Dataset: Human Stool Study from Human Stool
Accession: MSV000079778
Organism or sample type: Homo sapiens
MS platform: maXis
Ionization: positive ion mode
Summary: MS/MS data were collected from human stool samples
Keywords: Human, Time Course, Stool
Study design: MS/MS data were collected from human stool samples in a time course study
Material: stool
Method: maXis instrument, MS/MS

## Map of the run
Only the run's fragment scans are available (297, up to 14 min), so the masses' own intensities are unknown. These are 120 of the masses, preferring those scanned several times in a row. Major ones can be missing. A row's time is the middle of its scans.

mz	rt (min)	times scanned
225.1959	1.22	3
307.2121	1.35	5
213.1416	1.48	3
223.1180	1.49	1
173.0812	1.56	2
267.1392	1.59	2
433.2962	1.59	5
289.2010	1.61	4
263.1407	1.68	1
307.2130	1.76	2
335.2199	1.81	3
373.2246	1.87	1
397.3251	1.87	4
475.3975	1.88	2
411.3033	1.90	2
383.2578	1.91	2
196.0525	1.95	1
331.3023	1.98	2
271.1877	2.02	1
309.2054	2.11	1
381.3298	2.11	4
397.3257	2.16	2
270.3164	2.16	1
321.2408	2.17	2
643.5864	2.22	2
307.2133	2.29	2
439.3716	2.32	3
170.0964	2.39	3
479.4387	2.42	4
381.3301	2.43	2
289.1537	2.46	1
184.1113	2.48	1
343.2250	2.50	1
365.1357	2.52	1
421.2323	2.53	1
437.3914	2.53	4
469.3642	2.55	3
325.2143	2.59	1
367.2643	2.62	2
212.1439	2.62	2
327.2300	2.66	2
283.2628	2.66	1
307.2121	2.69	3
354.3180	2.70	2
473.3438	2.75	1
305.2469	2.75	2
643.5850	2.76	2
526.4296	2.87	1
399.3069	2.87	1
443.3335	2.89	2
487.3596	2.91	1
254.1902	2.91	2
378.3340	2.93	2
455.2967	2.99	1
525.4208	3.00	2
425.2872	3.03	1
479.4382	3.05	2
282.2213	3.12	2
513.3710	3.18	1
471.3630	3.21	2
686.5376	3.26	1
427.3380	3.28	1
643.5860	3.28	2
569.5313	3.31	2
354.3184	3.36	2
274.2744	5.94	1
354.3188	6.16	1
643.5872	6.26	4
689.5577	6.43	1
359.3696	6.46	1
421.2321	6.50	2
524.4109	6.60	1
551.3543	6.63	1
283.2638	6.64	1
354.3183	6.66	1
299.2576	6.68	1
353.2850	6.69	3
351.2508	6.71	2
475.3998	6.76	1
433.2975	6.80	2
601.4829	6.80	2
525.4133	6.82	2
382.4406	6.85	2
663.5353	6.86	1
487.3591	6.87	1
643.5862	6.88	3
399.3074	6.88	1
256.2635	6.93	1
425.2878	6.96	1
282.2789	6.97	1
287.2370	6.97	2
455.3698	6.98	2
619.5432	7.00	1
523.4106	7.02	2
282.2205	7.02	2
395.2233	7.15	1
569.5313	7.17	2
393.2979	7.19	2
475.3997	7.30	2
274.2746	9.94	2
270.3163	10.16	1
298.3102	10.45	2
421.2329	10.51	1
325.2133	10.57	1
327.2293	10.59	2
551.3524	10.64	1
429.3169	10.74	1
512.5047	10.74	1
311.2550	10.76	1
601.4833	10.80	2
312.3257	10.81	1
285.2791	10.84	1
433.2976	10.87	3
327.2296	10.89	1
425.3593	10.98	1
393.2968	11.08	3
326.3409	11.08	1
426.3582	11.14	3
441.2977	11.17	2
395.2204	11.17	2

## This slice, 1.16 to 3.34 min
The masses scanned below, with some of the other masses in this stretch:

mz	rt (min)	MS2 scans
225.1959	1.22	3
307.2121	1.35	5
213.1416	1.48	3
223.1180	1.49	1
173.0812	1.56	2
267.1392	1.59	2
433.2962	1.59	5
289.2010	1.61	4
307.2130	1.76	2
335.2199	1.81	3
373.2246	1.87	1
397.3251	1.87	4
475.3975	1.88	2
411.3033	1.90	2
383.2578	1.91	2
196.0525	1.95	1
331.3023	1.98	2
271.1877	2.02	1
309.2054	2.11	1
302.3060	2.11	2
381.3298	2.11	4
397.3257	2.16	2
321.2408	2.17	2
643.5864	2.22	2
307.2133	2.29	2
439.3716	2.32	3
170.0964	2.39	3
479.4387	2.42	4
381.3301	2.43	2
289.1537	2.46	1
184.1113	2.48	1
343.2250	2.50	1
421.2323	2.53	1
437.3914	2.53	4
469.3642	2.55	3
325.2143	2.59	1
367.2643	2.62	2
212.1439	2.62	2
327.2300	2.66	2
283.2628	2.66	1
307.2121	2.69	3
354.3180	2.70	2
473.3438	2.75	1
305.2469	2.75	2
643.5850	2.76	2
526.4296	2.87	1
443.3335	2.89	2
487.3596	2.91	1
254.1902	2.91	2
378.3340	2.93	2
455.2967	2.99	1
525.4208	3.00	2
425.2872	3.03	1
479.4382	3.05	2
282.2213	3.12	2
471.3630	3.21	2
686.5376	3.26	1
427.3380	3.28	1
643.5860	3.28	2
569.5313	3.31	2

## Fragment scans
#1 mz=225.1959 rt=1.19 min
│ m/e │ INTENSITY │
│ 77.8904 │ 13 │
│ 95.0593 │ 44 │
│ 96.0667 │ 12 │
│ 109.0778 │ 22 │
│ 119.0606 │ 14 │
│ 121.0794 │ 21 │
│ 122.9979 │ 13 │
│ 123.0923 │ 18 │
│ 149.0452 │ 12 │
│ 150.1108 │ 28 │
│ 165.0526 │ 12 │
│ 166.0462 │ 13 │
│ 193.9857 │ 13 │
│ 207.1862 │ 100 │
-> Ion formula probably C13H25N2O+. Much of the strong signal is not assigned to this ion.

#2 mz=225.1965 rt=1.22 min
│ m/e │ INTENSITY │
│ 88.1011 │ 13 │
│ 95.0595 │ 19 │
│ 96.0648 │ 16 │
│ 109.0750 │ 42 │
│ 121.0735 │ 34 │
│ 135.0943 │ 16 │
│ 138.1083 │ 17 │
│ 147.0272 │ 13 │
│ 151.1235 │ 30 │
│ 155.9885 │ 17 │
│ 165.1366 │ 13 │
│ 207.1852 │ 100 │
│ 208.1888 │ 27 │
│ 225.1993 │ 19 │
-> Ion formula probably C13H25N2O+. Much of the strong signal is not assigned to this ion.

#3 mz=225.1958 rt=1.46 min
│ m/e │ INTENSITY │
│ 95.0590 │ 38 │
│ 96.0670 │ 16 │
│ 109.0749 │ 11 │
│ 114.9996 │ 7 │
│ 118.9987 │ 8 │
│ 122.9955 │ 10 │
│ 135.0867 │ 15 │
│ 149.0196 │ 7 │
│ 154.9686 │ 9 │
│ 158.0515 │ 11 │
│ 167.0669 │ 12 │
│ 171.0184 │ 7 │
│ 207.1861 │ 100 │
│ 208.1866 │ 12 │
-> Likely formula C13H24N2O ([M+H]+, ion C13H25N2O+).
Peaks: 207.1861: C13H23N2+ loss of H2O; 109.0749: C6H9N2+; 95.0590: C5H7N2+

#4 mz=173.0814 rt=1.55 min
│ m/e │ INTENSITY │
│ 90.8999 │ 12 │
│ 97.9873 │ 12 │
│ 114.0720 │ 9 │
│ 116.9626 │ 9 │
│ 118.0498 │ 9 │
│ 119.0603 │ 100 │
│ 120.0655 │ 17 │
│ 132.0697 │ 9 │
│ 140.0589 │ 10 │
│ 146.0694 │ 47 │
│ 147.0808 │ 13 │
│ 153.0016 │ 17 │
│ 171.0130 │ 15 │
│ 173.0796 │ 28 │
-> Tentative formulas, best first: C9H9N4+, score 0.22. Losses from the precursor: HCN to 146.0694.

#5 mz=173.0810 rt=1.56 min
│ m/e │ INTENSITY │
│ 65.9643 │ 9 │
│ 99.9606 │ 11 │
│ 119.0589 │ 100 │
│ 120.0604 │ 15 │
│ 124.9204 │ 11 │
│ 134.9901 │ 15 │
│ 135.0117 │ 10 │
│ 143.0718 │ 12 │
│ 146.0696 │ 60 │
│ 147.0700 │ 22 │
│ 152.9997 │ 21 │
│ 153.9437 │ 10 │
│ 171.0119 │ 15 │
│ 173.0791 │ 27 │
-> Losses from the precursor: HCN to 146.0696, CH2O to 143.0718.

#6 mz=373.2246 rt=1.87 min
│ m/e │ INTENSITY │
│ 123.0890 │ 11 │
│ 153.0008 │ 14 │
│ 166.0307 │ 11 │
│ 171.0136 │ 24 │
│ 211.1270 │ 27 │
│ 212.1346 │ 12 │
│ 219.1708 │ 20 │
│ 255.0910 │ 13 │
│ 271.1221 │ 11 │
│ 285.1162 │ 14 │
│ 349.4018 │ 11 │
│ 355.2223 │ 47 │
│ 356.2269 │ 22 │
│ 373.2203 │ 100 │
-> No annotation.

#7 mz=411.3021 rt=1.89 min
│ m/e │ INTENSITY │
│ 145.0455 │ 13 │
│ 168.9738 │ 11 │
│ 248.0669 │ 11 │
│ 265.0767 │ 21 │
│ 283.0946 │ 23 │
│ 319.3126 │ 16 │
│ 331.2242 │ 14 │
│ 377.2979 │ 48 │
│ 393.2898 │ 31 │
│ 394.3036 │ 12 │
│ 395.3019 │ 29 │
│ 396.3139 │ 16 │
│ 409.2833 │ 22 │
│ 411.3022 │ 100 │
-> Tentative formulas, best first: C26H39N2O2+, score 0.44. Losses from the precursor: H2O to 393.2898.

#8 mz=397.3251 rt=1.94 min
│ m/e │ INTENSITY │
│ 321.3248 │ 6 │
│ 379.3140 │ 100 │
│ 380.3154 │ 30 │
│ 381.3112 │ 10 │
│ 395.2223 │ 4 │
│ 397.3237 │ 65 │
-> Tentative formulas, best first: C26H41N2O+, score 0.14. Losses from the precursor: H2O to 379.3140.

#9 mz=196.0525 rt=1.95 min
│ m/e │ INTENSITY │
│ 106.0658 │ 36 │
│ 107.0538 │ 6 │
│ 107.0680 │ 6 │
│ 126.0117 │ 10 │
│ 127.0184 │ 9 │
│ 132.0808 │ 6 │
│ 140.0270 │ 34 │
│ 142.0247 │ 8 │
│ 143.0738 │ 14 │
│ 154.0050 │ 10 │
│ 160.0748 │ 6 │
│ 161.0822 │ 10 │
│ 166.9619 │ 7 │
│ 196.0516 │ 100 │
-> Ion formula probably C10H11ClNO+.
Possible structures for C10H10ClNO [M+H]+ (probability): O=C1CCCc2nccc(CCl)c21 (in silico) (0.08); 1-chloro-4,5-dihydro-3H-1-benzazepin-2-one, O=C1CCCc2ccccc2N1Cl (0.05); N-[4-chloro-2-[(E)-prop-1-enyl]phenyl]formamide, CC=Cc1cc(Cl)ccc1NC=O (0.03); not listed (0.84)
Peaks: 196.0516: C10H11ClNO+ (precursor); 160.0748: C10H10NO+ loss of HCl; 154.0050: C7H5ClNO+ loss of C3H6; 140.0270: C7H7ClN+ loss of C3H4O; 132.0808: C9H10N+ loss of CHClO; 126.0117: C6H5ClN+ loss of C4H6O; 106.0658: C7H8N+ loss of C3H3ClO

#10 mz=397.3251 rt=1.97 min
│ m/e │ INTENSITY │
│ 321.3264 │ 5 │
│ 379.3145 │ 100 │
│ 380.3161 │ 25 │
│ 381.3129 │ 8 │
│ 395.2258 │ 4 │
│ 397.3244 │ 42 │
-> Tentative formulas, best first: C23H45N2OS+, score 0.20; C26H41N2O+, score 0.17. Losses from the precursor: H2O to 379.3145.

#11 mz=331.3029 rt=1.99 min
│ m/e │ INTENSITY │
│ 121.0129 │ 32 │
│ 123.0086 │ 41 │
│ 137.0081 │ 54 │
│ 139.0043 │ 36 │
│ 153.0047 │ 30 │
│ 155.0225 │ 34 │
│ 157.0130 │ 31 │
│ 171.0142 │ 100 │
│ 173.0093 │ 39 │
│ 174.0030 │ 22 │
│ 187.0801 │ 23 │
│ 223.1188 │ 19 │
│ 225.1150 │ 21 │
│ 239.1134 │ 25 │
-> No annotation.

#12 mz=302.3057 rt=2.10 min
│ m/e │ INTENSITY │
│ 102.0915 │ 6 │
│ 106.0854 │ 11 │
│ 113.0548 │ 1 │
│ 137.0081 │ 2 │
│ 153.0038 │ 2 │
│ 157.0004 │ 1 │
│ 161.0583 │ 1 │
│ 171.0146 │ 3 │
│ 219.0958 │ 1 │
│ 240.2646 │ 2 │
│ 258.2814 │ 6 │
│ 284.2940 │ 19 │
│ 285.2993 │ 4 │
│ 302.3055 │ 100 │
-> Likely formula C18H39NO2 ([M+H]+, ion C18H40NO2+).
Possible structures for C18H36O2 [M+NH4]+ (probability): stearic acid, CCCCCCCCCCCCCCCCCC(=O)O (0.11); not listed (0.89)
Peaks: 302.3055: C18H40NO2+ (precursor); 284.2940: C18H38NO+ loss of H2O; 258.2814: C16H36NO+ loss of C2H4O; 106.0854: C4H12NO2+; 102.0915: C5H12NO+

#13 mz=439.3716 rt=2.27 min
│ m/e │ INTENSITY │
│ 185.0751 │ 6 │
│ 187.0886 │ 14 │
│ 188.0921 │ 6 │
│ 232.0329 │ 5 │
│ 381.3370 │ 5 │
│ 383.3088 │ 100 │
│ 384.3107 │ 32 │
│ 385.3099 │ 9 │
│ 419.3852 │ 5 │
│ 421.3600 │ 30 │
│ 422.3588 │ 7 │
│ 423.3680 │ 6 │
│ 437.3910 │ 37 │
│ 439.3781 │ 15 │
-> Losses from the precursor: H2O to 421.3600, C4H8 to 383.3088.

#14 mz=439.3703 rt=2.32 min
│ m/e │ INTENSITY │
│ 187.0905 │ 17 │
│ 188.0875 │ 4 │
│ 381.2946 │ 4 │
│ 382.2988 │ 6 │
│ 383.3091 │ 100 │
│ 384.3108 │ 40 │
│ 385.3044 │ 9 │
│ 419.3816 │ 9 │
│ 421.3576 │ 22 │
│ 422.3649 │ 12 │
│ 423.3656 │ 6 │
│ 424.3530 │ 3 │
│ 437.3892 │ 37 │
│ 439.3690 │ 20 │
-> Losses from the precursor: H2O to 421.3576, C4H8 to 383.3091.

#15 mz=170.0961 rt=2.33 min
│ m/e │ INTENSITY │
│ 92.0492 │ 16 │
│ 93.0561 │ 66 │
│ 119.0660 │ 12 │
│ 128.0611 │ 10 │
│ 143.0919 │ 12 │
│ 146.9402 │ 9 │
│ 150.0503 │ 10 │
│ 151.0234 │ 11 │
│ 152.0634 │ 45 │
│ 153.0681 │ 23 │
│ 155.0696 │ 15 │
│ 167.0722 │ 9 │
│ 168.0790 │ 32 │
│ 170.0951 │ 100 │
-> Tentative formulas, best first: C12H12N+, score 0.93. Under C12H12N+: peaks explained: 153.0681 C12H9+, 92.0492 C6H6N+. Losses from the precursor: C6H6 to 92.0492.

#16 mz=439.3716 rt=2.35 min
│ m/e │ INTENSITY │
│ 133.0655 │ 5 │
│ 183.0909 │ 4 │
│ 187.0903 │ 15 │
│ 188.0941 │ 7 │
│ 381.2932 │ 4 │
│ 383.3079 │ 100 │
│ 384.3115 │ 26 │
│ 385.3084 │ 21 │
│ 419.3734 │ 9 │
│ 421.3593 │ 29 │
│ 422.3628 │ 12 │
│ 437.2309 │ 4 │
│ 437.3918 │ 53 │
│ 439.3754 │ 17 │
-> Losses from the precursor: H2O to 421.3593, C4H8 to 383.3079.

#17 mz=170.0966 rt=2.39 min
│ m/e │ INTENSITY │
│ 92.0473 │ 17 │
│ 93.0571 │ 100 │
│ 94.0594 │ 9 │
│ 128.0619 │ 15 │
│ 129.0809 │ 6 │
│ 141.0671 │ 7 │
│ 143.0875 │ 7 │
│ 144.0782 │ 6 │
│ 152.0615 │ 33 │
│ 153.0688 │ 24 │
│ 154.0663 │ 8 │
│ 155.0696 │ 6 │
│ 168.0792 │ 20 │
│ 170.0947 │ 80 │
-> Ion formula C12H12N+; adduct and structure open. Likely class: Benzene and substituted derivatives.
Peaks: 170.0947: C12H12N+ (precursor); 153.0688: C12H9+ loss of NH3; 143.0875: C11H11+ loss of HCN

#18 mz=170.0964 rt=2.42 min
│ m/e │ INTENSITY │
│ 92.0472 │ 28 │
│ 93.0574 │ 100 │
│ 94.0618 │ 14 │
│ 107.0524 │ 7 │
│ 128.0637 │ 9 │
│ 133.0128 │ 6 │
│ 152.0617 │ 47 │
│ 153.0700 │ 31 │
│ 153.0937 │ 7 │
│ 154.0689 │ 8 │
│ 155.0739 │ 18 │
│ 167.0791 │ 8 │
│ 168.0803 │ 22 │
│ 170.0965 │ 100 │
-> Tentative formulas, best first: C12H12N+, score 0.91. Top candidate: [M+H]+ of C12H11N. Losses from the precursor: NH3 to 153.0700.

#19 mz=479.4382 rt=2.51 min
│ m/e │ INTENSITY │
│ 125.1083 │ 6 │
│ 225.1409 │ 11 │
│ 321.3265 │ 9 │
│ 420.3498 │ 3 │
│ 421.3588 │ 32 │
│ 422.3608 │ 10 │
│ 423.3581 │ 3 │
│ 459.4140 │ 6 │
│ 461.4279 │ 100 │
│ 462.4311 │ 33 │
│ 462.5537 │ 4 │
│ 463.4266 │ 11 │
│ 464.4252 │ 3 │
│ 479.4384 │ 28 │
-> Losses from the precursor: H2O to 461.4279. Small ions: 125.1083 C7H13N2+.

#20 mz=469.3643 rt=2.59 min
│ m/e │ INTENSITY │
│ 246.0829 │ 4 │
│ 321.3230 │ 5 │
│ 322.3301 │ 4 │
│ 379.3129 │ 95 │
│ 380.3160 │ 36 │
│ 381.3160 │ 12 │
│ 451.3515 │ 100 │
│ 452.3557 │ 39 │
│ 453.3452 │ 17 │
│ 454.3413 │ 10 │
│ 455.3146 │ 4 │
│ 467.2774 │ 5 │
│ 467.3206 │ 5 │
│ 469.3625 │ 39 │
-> Tentative formulas, best first: C26H49N2O5+, score 0.74. Top candidate: [M+H]+ of C26H48N2O5. Under C26H49N2O5+: assigned product ions: 451.3515 C26H47N2O4+, 321.3230 C21H41N2+. Losses from the precursor: H2O to 451.3515.

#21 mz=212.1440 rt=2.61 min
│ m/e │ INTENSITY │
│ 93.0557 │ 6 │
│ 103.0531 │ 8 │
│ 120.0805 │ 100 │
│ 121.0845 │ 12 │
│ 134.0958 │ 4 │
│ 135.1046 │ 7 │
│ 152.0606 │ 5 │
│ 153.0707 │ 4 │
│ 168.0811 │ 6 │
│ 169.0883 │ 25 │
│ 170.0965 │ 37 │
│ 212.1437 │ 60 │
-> Ion formula C15H18N+; adduct and structure open. Likely class: Benzene and substituted derivatives.
Peaks: 212.1437: C15H18N+ (precursor); 170.0965: C12H12N+ loss of C3H6; 168.0811: C12H10N+ loss of C3H8; 120.0805: C8H10N+ loss of C7H8; 103.0531: C8H7+

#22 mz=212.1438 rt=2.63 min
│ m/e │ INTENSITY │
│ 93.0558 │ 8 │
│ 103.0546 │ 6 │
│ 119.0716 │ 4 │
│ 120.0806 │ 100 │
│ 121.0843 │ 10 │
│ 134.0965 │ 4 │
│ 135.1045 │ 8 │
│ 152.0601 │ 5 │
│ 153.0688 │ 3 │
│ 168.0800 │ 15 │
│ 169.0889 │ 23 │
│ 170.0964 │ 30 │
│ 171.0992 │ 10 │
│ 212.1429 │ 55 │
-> Ion formula C15H18N+; adduct and structure open. Likely class: Benzene and substituted derivatives.
Peaks: 212.1429: C15H18N+ (precursor); 170.0964: C12H12N+ loss of C3H6; 168.0800: C12H10N+ loss of C3H8; 134.0965: C9H12N+ loss of C6H6; 120.0806: C8H10N+ loss of C7H8; 103.0546: C8H7+

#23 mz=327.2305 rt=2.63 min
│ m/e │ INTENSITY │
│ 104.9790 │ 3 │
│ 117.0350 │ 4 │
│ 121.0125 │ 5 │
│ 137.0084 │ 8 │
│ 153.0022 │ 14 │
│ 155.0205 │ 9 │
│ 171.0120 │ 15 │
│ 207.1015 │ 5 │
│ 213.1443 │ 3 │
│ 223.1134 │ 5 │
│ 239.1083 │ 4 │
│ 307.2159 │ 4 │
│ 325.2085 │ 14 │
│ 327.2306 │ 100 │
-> No confident match or formula.

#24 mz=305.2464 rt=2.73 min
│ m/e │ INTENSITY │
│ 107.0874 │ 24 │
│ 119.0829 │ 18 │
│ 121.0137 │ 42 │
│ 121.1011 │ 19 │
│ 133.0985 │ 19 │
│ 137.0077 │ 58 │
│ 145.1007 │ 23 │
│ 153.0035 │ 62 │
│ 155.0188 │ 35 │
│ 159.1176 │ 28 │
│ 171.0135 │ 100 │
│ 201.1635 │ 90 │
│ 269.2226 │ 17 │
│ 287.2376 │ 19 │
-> Ion formula C20H33O2+; adduct and structure open. Much of the strong signal is not assigned to this ion.

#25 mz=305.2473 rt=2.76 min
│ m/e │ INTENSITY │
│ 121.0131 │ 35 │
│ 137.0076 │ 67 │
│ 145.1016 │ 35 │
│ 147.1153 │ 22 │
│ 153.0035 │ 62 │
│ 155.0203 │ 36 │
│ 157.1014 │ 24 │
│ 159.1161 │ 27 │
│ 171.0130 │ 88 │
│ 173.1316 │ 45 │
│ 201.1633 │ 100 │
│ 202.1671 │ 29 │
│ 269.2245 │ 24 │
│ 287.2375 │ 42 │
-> Ion formula C20H33O2+; adduct and structure open.
Peaks: 287.2375: C20H31O+ loss of H2O; 269.2245: C20H29+ loss of 2 H2O; 201.1633: C15H21+; 173.1316: C13H17+; 159.1161: C12H15+; 157.1014: C12H13+; 147.1153: C11H15+; 145.1016: C11H13+

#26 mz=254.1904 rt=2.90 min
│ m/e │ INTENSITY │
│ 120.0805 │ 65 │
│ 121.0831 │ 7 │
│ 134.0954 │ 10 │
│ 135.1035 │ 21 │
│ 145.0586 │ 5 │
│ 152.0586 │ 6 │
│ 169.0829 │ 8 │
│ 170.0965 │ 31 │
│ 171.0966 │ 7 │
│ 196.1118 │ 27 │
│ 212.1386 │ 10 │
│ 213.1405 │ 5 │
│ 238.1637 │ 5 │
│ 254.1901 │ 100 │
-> Ion formula probably C18H24N+. This scan alone may not settle the call.
Peaks: 254.1901: C18H24N+ (precursor); 196.1118: C14H14N+ loss of C4H10; 170.0965: C12H12N+ loss of C6H12; 134.0954: C9H12N+; 120.0805: C8H10N+

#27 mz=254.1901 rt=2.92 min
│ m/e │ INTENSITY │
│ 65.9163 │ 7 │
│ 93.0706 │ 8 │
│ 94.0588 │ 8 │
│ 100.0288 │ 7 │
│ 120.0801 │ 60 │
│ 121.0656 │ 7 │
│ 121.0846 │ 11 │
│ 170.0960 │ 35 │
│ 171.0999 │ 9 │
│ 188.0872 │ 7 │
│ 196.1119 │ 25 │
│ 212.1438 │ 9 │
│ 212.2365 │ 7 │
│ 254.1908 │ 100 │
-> Ion formula probably C18H24N+.

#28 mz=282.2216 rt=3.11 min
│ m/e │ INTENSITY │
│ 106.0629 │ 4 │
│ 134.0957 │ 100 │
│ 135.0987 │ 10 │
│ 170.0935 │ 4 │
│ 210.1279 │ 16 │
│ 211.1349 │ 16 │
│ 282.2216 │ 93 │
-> Tentatively N-phenyl-4-(2,4,4-trimethylpentan-2-yl)aniline, CC(C)(C)CC(C)(C)c1ccc(Nc2ccccc2)cc1 (C20H27N, [M+H]+). Likely class: Benzene and substituted derivatives.
Possible structures for C20H27N [M+H]+ (probability): N-phenyl-4-(2,4,4-trimethylpentan-2-yl)aniline, CC(C)(C)CC(C)(C)c1ccc(Nc2ccccc2)cc1 (0.56); DBDPA, CC(C)(C)c1ccc(Nc2ccc(C(C)(C)C)cc2)cc1 (0.10); 4-(2-methylheptan-2-yl)-N-phenylaniline, CCCCCC(C)(C)c1ccc(Nc2ccccc2)cc1 (0.06); not listed (0.28)
Peaks: 282.2216: C20H28N+ (precursor); 210.1279: C15H16N+ loss of C5H12; 134.0957: C9H12N+

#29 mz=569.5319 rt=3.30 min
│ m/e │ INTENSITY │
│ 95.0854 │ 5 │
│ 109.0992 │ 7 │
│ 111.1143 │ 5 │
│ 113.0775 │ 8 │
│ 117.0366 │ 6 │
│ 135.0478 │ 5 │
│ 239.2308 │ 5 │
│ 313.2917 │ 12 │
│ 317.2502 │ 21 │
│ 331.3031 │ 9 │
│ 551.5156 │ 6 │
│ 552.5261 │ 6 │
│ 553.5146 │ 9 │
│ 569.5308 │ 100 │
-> Tentative formulas, best first: C39H69O2+, score 0.32.

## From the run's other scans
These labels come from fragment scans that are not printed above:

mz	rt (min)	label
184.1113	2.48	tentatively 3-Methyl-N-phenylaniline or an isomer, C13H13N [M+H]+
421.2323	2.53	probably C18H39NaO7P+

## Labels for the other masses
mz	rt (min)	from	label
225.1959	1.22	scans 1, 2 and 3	probably C13H24N2O [M+H]+
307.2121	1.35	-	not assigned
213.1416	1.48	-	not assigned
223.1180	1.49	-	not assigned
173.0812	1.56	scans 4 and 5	not assigned
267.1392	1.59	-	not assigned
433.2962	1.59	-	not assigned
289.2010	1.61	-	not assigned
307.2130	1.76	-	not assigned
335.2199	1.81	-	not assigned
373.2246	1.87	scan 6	not assigned
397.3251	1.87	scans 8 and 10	not assigned
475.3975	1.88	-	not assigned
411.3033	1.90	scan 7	not assigned
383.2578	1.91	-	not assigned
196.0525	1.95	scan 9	tentatively C10H11ClNO+
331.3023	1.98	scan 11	not assigned
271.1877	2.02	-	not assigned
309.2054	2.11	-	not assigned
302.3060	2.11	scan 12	probably C18H39NO2 [M+H]+
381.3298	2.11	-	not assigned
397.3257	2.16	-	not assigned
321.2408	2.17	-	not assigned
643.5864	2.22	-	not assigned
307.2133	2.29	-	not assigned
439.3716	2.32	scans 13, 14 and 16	not assigned
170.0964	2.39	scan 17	C12H12N+
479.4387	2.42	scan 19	not assigned
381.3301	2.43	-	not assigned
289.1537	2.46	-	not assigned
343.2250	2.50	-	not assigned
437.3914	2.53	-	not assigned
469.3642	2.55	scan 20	not assigned
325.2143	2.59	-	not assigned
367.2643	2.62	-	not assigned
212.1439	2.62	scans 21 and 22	C15H18N+
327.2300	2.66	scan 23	not assigned
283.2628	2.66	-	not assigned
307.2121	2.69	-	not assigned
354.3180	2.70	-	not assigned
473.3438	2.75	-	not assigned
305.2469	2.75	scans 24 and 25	probably C20H33O2+ (the spectrum may be mixed)
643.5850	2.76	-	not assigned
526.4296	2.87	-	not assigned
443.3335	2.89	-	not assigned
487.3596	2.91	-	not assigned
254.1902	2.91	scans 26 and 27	tentatively C18H24N+
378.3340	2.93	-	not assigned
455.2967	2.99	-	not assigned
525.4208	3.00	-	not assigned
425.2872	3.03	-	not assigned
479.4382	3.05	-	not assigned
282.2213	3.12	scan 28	tentatively N-phenyl-4-(2,4,4-trimethylpentan-2-yl)aniline, C20H27N [M+H]+, usually a lab contaminant
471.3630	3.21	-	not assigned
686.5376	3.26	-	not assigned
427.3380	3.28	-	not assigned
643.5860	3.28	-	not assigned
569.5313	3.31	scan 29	not assigned